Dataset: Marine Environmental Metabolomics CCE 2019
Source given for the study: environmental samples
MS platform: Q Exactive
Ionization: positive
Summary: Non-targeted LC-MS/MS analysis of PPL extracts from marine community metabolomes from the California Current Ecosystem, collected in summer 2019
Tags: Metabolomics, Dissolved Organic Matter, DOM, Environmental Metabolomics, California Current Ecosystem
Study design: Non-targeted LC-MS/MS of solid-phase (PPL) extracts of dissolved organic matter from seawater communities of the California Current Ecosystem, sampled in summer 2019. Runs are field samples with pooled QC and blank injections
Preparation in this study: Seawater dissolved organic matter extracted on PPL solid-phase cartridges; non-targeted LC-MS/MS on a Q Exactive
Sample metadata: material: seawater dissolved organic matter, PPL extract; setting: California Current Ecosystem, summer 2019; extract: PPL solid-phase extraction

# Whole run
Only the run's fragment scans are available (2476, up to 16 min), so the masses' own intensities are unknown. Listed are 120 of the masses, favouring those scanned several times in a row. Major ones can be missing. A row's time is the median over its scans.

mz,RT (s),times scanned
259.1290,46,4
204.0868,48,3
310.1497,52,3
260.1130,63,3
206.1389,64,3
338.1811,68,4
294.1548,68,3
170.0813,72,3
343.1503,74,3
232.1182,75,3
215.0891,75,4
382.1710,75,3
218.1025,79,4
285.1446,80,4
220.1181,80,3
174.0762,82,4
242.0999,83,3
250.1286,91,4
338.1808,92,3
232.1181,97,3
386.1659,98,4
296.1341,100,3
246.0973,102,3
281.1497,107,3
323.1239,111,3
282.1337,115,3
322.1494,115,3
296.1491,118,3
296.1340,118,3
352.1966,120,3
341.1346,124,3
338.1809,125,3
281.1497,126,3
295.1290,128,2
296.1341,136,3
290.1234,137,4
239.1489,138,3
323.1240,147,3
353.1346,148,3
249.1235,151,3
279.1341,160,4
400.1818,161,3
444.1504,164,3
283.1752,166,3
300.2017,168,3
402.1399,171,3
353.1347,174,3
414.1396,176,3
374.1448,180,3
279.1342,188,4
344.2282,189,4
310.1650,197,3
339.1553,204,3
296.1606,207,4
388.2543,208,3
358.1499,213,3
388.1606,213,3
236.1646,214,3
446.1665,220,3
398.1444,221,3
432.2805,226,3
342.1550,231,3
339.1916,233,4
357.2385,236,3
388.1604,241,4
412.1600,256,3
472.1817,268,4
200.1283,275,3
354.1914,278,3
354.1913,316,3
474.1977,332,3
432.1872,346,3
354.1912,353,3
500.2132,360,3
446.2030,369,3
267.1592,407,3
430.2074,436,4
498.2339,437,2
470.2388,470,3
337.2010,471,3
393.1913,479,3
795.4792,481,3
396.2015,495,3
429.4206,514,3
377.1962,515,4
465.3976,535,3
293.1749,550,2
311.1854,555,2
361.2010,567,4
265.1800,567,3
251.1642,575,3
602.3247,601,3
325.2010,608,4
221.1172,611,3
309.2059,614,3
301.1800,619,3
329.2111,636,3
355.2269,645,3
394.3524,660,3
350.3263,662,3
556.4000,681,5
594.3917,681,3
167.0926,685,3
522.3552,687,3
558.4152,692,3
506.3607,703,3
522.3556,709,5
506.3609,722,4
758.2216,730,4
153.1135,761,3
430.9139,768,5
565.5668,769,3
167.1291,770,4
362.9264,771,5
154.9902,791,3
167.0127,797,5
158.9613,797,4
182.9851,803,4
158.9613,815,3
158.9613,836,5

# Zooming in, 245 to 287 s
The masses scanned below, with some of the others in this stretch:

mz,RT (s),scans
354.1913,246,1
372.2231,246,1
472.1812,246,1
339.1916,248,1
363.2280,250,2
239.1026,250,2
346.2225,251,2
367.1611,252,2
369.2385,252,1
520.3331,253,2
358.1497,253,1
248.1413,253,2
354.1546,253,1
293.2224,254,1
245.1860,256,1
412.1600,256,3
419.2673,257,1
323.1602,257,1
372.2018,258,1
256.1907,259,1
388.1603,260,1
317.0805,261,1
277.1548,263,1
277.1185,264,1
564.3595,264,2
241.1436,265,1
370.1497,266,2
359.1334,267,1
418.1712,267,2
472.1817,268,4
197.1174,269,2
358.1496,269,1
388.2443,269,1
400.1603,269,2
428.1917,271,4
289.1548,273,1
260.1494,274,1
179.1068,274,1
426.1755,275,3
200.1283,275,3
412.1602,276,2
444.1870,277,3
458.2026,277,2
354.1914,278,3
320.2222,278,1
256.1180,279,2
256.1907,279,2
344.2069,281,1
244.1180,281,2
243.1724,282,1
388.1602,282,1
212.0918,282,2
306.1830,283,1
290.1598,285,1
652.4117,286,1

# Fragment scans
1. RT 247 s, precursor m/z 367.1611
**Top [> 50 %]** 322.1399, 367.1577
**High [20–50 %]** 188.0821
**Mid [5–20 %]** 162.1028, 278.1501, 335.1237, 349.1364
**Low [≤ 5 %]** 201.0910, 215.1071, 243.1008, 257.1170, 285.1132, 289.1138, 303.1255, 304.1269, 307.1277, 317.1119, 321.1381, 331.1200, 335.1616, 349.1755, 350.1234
Neutral losses: CH3NO to 322.1399. Fragments with one fitting formula: 162.1028 C9H12N3+. Formula candidates: C16H23N4O6+, score 0.25. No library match.

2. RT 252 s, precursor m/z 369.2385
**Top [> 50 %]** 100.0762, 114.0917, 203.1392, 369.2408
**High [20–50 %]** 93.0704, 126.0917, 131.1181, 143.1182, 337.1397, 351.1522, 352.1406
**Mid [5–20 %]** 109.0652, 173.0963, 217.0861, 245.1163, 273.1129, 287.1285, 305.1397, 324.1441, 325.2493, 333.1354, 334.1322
Ion formula probably C19H33N2O5+.
Assigned peaks:
  93.0704 C7H9+
  100.0762 C5H10NO+
  109.0652 C7H9O+
  114.0917 C6H12NO+
  126.0917 C7H12NO+
  131.1181 C6H15N2O+
  143.1182 C7H15N2O+
  173.0963 C12H13O+
  203.1392 C9H19N2O3+ loss of C10H14O2
  325.2493 C18H33N2O3+ loss of CO2
  369.2408 precursor

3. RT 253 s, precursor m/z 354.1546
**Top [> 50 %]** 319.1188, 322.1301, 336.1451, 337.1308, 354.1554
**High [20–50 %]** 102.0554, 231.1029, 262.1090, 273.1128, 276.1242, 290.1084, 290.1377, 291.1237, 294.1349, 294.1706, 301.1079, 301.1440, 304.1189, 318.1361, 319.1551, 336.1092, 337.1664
Composition C17H24NO7+; not identified further.
Assigned peaks:
  102.0554 C4H8NO2+
  231.1029 C14H15O3+ loss of C3H9NO4
  262.1090 C14H16NO4+ loss of C3H8O3
  273.1128 C16H17O4+
  276.1242 C15H18NO4+ loss of C2H6O3
  291.1237 C16H19O5+ loss of CH5NO2
  294.1349 C15H20NO5+ loss of C2H4O2
  301.1079 C17H17O5+ loss of 2 H2O + NH3
  304.1189 C16H18NO5+
  319.1188 C17H19O6+ loss of H2O + NH3
  322.1301 C16H20NO6+ loss of CH4O
  336.1451 C17H22NO6+ loss of H2O
  354.1554 precursor

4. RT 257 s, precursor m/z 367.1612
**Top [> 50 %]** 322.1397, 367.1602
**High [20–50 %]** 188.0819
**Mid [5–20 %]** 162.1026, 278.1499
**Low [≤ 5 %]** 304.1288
Ion formula probably C16H23N4O6+.
Assigned peaks:
  162.1026 C9H12N3+
  188.0819 C10H10N3O+ loss of C6H13NO5
  278.1499 C14H20N3O3+ loss of C2H3NO3
  322.1397 C15H20N3O5+ loss of CH3NO
  367.1602 precursor

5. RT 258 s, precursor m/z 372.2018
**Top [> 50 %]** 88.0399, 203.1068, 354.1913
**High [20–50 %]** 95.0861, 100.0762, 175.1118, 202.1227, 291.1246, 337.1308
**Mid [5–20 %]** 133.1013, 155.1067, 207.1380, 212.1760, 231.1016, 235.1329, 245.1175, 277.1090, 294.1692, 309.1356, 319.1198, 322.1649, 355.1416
Composition C18H30NO7+; not identified further.
Assigned peaks:
  88.0399 C3H6NO2+
  95.0861 C7H11+
  100.0762 C5H10NO+
  133.1013 C10H13+
  155.1067 C9H15O2+
  175.1118 C12H15O+ loss of C6H15NO6
  202.1227 C13H16NO+
  203.1068 C13H15O2+
  207.1380 C13H19O2+ loss of C5H11NO5
  235.1329 C14H19O3+ loss of C4H11NO4
  245.1175 C15H17O3+
  322.1649 C17H24NO5+
  354.1913 C18H28NO6+ loss of H2O

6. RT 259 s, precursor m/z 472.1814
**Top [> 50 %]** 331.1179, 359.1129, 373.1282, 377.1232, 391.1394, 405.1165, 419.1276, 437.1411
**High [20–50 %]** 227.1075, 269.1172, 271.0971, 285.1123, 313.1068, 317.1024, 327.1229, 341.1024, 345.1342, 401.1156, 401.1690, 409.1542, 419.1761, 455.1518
Composition C21H30NO11+; not identified further.
Assigned peaks:
  227.1075 C15H15O2+
  313.1068 C18H17O5+
  327.1229 C19H19O5+
  331.1179 C18H19O6+
  341.1024 C19H17O6+
  345.1342 C19H21O6+
  359.1129 C19H19O7+
  373.1282 C20H21O7+
  377.1232 C19H21O8+
  391.1394 C20H23O8+
  401.1690 C18H27NO9+•

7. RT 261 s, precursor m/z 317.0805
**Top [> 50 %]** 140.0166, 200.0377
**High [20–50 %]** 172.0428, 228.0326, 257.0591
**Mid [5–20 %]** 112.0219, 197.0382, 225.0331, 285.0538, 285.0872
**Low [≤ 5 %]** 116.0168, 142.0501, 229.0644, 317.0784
Ion C12H17N2O6S+, likely [M+H]+ of C12H16N2O6S; structure open.
Possible structures for C12H16N2O6S [M+H]+ (probability):
  COC(=O)CNC(=O)C1CSC2(C(=O)OC)CCC(=O)N12 (in silico) 11%
  something else 89%
Assigned peaks:
  112.0219 C5H6NS+
  140.0166 C6H6NOS+ loss of C6H11NO5
  172.0428 C7H10NO2S+ loss of C5H7NO4
  197.0382 C8H9N2O2S+ loss of C4H8O4
  200.0377 C8H10NO3S+ loss of C4H7NO3
  225.0331 C9H9N2O3S+ loss of C3H8O3
  228.0326 C9H10NO4S+ loss of C3H7NO2
  257.0591 C10H13N2O4S+ loss of C2H4O2
  285.0538 C11H13N2O5S+ loss of CH4O
  317.0784 precursor

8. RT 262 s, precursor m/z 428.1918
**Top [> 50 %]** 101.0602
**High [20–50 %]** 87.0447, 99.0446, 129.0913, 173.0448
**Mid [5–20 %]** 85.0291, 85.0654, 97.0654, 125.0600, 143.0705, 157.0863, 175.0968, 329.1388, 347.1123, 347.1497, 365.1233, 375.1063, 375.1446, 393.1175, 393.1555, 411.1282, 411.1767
Ion C20H30NO9+, likely [M+NH4]+ of C20H26O9; structure open.
Assigned peaks:
  85.0291 C4H5O2+
  85.0654 C5H9O+
  87.0447 C4H7O2+
  97.0654 C6H9O+
  99.0446 C5H7O2+
  101.0602 C5H9O2+
  125.0600 C7H9O2+
  129.0913 C7H13O2+
  143.0705 C7H11O3+
  157.0863 C8H13O3+
  173.0448 C7H9O5+
  175.0968 C8H15O4+
  329.1388 C19H21O5+
  347.1123 C18H19O7+
  347.1497 C19H23O6+
  365.1233 C18H21O8+
  375.1446 C20H23O7+ loss of 2 H2O + NH3
  393.1555 C20H25O8+ loss of H2O + NH3

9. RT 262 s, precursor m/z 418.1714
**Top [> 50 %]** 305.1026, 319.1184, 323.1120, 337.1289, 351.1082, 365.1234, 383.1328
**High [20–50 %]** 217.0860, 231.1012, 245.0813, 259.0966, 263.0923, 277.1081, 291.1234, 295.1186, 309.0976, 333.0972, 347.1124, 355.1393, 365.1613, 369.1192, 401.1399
Ion C18H28NO10+, likely [M+NH4]+ of C18H24O10; structure open.
Assigned peaks:
  217.0860 C13H13O3+
  259.0966 C15H15O4+
  277.1081 C15H17O5+
  291.1234 C16H19O5+
  295.1186 C15H19O6+ loss of C3H9NO4
  305.1026 C16H17O6+
  309.0976 C15H17O7+
  319.1184 C17H19O6+
  333.0972 C17H17O7+
  337.1289 C17H21O7+
  347.1124 C18H19O7+
  351.1082 C17H19O8+
  355.1393 C17H23O8+ loss of CH5NO2
  365.1234 C18H21O8+ loss of 2 H2O + NH3
  369.1192 C17H21O9+

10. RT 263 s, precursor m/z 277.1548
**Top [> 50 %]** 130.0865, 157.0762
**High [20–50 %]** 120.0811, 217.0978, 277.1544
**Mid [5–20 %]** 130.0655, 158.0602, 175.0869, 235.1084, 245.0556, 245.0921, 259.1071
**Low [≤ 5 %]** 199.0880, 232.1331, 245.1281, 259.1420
Ion formula probably C15H21N2O3+.
Assigned peaks:
  120.0811 C8H10N+ loss of C7H11NO3
  130.0655 C9H8N+ loss of C6H13NO3
  130.0865 C6H12NO2+ loss of C9H9NO
  157.0762 C10H9N2+ loss of C5H12O3
  158.0602 C10H8NO+ loss of C5H13NO2
  175.0869 C10H11N2O+ loss of C5H10O2
  217.0978 C12H13N2O2+ loss of C3H8O
  235.1084 C12H15N2O3+ loss of C3H6
  277.1544 precursor

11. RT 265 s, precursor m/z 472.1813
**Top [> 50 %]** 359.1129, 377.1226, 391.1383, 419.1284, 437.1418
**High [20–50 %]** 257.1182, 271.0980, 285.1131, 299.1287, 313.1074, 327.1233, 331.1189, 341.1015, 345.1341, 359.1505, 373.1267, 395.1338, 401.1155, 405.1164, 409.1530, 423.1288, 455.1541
Composition C21H30NO11+; not identified further.

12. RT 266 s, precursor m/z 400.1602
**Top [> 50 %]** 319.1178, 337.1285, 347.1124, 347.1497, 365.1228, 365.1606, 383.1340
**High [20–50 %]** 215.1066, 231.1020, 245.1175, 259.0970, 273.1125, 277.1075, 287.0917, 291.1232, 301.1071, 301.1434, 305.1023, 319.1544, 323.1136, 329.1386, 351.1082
Ion C18H26NO9+, likely [M+NH4]+ of C18H22O9; structure open.
Assigned peaks:
  215.1066 C14H15O2+ loss of C4H11NO7
  231.1020 C14H15O3+ loss of C4H11NO6
  245.1175 C15H17O3+ loss of C3H9NO6
  259.0970 C15H15O4+
  273.1125 C16H17O4+
  277.1075 C15H17O5+ loss of C3H9NO4
  287.0917 C16H15O5+
  291.1232 C16H19O5+ loss of C2H7NO4
  301.1071 C17H17O5+
  305.1023 C16H17O6+
  319.1178 C17H19O6+
  323.1136 C16H19O7+ loss of C2H7NO2
  337.1285 C17H21O7+ loss of CH5NO2
  347.1124 C18H19O7+ loss of 2 H2O + NH3
  351.1082 C17H19O8+
  383.1340 C18H23O9+ loss of NH3

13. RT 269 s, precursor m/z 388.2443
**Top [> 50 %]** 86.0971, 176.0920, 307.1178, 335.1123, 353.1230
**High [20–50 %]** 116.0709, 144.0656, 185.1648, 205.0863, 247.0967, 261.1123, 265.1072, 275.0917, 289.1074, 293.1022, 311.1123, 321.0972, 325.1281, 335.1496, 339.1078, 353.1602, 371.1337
Neutral losses: C8H13NO5 to 185.1648. Fragments with one fitting formula: 144.0656 C6H10NO3+, 116.0709 C5H10NO2+, 86.0971 C5H12N+. Often a marker: 86.0971 (leucine or isoleucine immonium); isomers are possible. No formula scored well. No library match.

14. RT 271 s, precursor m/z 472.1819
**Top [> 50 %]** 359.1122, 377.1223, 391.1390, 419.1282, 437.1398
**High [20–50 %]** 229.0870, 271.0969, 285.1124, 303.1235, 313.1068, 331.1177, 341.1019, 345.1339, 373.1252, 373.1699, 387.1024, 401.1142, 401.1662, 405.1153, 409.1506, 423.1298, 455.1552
Ion C21H30NO11+, likely [M+NH4]+ of C21H26O11; structure open.
Assigned peaks:
  229.0870 C14H13O3+
  303.1235 C17H19O5+ loss of C4H11NO6
  331.1177 C18H19O6+
  341.1019 C19H17O6+
  345.1339 C19H21O6+
  391.1390 C20H23O8+
  409.1506 C20H25O9+ loss of CH5NO2
  423.1298 C20H23O10+
  455.1552 C21H27O11+ loss of NH3

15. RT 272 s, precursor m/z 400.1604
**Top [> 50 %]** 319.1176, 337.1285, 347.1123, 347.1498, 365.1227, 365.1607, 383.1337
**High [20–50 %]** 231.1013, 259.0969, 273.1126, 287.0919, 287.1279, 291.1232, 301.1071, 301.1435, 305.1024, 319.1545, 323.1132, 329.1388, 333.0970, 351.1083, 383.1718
Ion C18H26NO9+, likely [M+NH4]+ of C18H22O9; structure open.
Assigned peaks:
  231.1013 C14H15O3+ loss of C4H11NO6
  259.0969 C15H15O4+
  273.1126 C16H17O4+
  287.0919 C16H15O5+
  287.1279 C17H19O4+
  291.1232 C16H19O5+ loss of C2H7NO4
  301.1071 C17H17O5+
  305.1024 C16H17O6+
  319.1176 C17H19O6+
  323.1132 C16H19O7+ loss of C2H7NO2
  333.0970 C17H17O7+
  337.1285 C17H21O7+ loss of CH5NO2
  347.1123 C18H19O7+ loss of 2 H2O + NH3
  351.1083 C17H19O8+
  383.1337 C18H23O9+ loss of NH3

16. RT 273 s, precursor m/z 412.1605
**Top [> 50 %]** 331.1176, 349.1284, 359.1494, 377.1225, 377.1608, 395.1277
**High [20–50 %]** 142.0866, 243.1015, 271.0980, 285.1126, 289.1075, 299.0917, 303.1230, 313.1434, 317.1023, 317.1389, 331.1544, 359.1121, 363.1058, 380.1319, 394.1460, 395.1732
Composition C19H26NO9+; not identified further.

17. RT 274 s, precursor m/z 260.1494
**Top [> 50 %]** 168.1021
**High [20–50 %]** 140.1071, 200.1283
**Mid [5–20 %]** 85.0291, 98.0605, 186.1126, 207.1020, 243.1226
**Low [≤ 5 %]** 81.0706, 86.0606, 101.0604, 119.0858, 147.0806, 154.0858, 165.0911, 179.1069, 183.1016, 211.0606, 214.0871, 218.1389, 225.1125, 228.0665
Composition C12H22NO5+; not identified further.
Assigned peaks:
  85.0291 C4H5O2+ loss of C8H17NO3
  98.0605 C5H8NO+ loss of C7H14O4
  140.1071 C8H14NO+ loss of C4H8O4
  168.1021 C9H14NO2+ loss of C3H8O3
  179.1069 C11H15O2+
  186.1126 C9H16NO3+ loss of C3H6O2
  200.1283 C10H18NO3+ loss of C2H4O2
  207.1020 C12H15O3+ loss of 2 H2O + NH3
  225.1125 C12H17O4+ loss of H2O + NH3
  243.1226 C12H19O5+ loss of NH3

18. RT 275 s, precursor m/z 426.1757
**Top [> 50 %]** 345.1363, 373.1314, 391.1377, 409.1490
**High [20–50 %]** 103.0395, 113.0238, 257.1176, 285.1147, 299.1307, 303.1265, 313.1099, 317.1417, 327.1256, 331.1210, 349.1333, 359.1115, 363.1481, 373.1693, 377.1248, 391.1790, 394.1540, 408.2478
Composition C20H28NO9+; not identified further. Another ion of the same compound would help confirm this.

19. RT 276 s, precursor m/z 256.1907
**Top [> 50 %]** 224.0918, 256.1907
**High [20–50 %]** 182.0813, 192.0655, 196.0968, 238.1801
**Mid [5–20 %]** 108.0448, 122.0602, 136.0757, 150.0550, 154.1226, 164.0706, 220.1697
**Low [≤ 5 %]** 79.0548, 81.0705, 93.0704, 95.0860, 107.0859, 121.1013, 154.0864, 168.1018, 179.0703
Ion formula probably C14H26NO3+. Much of the strong signal is not assigned to this ion.

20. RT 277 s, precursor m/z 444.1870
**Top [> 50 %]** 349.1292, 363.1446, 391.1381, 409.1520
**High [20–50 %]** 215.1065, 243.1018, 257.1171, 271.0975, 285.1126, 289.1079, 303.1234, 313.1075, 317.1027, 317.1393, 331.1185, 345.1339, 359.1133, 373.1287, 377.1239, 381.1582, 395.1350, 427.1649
Ion C20H30NO10+, likely [M+NH4]+ of C20H26O10; structure open.
Assigned peaks:
  215.1065 C14H15O2+
  243.1018 C15H15O3+
  285.1126 C17H17O4+
  303.1234 C17H19O5+
  313.1075 C18H17O5+
  317.1027 C17H17O6+
  317.1393 C18H21O5+
  331.1185 C18H19O6+
  345.1339 C19H21O6+
  349.1292 C18H21O7+
  359.1133 C19H19O7+
  363.1446 C19H23O7+
  373.1287 C20H21O7+
  377.1239 C19H21O8+
  395.1350 C19H23O9+

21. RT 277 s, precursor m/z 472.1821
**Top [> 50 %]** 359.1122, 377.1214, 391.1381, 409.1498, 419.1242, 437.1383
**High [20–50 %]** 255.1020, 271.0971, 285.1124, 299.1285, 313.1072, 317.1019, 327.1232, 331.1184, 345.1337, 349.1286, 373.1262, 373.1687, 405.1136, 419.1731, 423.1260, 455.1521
Composition C21H30NO11+; not identified further.

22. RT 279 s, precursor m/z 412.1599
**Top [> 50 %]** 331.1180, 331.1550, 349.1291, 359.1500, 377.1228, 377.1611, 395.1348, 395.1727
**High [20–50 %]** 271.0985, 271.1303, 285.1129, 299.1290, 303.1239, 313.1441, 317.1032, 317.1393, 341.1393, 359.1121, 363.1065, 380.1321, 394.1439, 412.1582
Composition C19H26NO9+; not identified further.
Assigned peaks:
  285.1129 C17H17O4+
  299.1290 C18H19O4+
  303.1239 C17H19O5+ loss of C2H7NO4
  317.1032 C17H17O6+
  317.1393 C18H21O5+ loss of CH5NO4
  331.1180 C18H19O6+
  349.1291 C18H21O7+ loss of CH5NO2
  377.1228 C19H21O8+ loss of H2O + NH3
  395.1348 C19H23O9+ loss of NH3
  412.1582 precursor

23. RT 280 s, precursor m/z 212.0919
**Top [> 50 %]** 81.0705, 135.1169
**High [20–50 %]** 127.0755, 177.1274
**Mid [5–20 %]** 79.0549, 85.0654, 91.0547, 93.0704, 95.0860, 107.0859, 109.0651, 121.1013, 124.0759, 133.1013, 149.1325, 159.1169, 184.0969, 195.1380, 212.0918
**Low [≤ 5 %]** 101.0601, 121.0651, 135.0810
Composition C10H14NO4+; not identified further. A better scan would help confirm this.
Assigned peaks:
  79.0549 C6H7+ loss of C4H7NO4
  81.0705 C6H9+ loss of C4H5NO4
  85.0654 C5H9O+ loss of C5H5NO3
  91.0547 C7H7+ loss of C3H7NO4
  93.0704 C7H9+ loss of C3H5NO4
  95.0860 C7H11+ loss of C3H3NO4
  107.0859 C8H11+ loss of C2H3NO4
  109.0651 C7H9O+ loss of C3H5NO3
  121.1013 C9H13+ loss of CHNO4
  124.0759 C7H10NO+ loss of C3H4O3
  127.0755 C7H11O2+ loss of C3H3NO2
  184.0969 C9H14NO3+ loss of CO
  212.0918 precursor

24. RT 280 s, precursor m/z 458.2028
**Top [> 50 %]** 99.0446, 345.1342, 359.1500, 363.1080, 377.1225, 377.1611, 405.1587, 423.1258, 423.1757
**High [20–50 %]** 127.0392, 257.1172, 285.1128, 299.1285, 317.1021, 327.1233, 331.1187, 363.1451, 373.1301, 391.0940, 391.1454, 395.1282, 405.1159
Ion C21H32NO10+, likely [M+NH4]+ of C21H28O10; structure open.
Assigned peaks:
  99.0446 C5H7O2+
  127.0392 C6H7O3+
  299.1285 C18H19O4+
  327.1233 C19H19O5+
  331.1187 C18H19O6+
  345.1342 C19H21O6+
  359.1500 C20H23O6+
  363.1080 C18H19O8+
  363.1451 C19H23O7+
  373.1301 C20H21O7+
  377.1611 C20H25O7+

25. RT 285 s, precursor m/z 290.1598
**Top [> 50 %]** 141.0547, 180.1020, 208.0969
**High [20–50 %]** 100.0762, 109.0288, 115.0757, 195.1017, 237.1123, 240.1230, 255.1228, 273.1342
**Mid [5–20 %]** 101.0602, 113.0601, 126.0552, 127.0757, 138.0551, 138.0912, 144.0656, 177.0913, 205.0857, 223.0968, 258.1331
Ion C13H24NO6+, likely [M+H]+ of C13H23NO6; structure open.
Assigned peaks:
  100.0762 C5H10NO+ loss of C8H14O5
  101.0602 C5H9O2+ loss of C8H15NO4
  109.0288 C6H5O2+
  113.0601 C6H9O2+ loss of C7H15NO4
  115.0757 C6H11O2+ loss of C7H13NO4
  126.0552 C6H8NO2+ loss of C7H16O4
  127.0757 C7H11O2+ loss of C6H13NO4
  138.0551 C7H8NO2+
  138.0912 C8H12NO+ loss of C5H12O5
  141.0547 C7H9O3+ loss of C6H15NO3
  144.0656 C6H10NO3+ loss of C7H14O3
  177.0913 C11H13O2+
  180.1020 C10H14NO2+
  195.1017 C11H15O3+
  205.0857 C12H13O3+
  208.0969 C11H14NO3+
  223.0968 C12H15O4+
  237.1123 C13H17O4+ loss of 2 H2O + NH3
  240.1230 C12H18NO4+
  255.1228 C13H19O5+ loss of H2O + NH3
  273.1342 C13H21O6+ loss of NH3

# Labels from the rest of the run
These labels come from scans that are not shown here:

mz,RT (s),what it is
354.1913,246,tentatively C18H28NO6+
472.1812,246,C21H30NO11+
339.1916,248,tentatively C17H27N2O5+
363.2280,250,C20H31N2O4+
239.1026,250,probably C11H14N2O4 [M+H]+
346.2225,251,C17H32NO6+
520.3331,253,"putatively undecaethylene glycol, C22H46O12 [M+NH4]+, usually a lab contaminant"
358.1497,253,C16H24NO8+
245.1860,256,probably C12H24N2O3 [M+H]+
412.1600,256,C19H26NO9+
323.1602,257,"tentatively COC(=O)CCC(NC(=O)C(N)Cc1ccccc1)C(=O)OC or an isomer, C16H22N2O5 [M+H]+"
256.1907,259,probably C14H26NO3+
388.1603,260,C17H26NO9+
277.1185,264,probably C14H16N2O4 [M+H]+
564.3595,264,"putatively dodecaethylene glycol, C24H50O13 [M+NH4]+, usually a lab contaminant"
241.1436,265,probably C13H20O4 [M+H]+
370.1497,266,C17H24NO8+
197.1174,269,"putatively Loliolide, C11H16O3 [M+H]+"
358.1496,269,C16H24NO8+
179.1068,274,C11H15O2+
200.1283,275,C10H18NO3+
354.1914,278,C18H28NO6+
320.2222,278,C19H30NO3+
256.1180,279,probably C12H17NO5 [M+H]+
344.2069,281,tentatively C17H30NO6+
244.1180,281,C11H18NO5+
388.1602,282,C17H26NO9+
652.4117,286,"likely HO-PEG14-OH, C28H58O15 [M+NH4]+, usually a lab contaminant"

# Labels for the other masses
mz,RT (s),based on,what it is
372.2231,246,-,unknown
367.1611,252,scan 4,tentatively C16H23N4O6+
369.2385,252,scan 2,tentatively C19H33N2O5+
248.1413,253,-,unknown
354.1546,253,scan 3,C17H24NO7+
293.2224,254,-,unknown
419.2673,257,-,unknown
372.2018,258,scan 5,C18H30NO7+
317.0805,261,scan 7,probably C12H16N2O6S [M+H]+
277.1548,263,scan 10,tentatively C15H21N2O3+
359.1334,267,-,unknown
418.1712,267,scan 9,probably C18H24O10 [M+NH4]+
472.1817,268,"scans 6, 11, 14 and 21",probably C21H26O11 [M+NH4]+
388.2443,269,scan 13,unknown
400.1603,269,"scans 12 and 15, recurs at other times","probably C18H22O9 [M+NH4]+ (perhaps background, or a peak's tail)"
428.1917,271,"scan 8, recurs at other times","probably C20H26O9 [M+NH4]+ (perhaps background, or a peak's tail)"
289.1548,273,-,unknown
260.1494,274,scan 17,C12H22NO5+
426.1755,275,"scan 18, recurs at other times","probably C20H28NO9+ (perhaps background, or a peak's tail)"
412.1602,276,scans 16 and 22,probably C19H26NO9+
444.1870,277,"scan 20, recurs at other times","probably C20H26O10 [M+NH4]+ (perhaps background, or a peak's tail)"
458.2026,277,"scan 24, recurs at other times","probably C21H28O10 [M+NH4]+ (perhaps background, or a peak's tail)"
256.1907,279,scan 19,tentatively C14H26NO3+ (the spectrum may be mixed)
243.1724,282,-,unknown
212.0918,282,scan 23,probably C10H14NO4+
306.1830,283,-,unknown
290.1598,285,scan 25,probably C13H23NO6 [M+H]+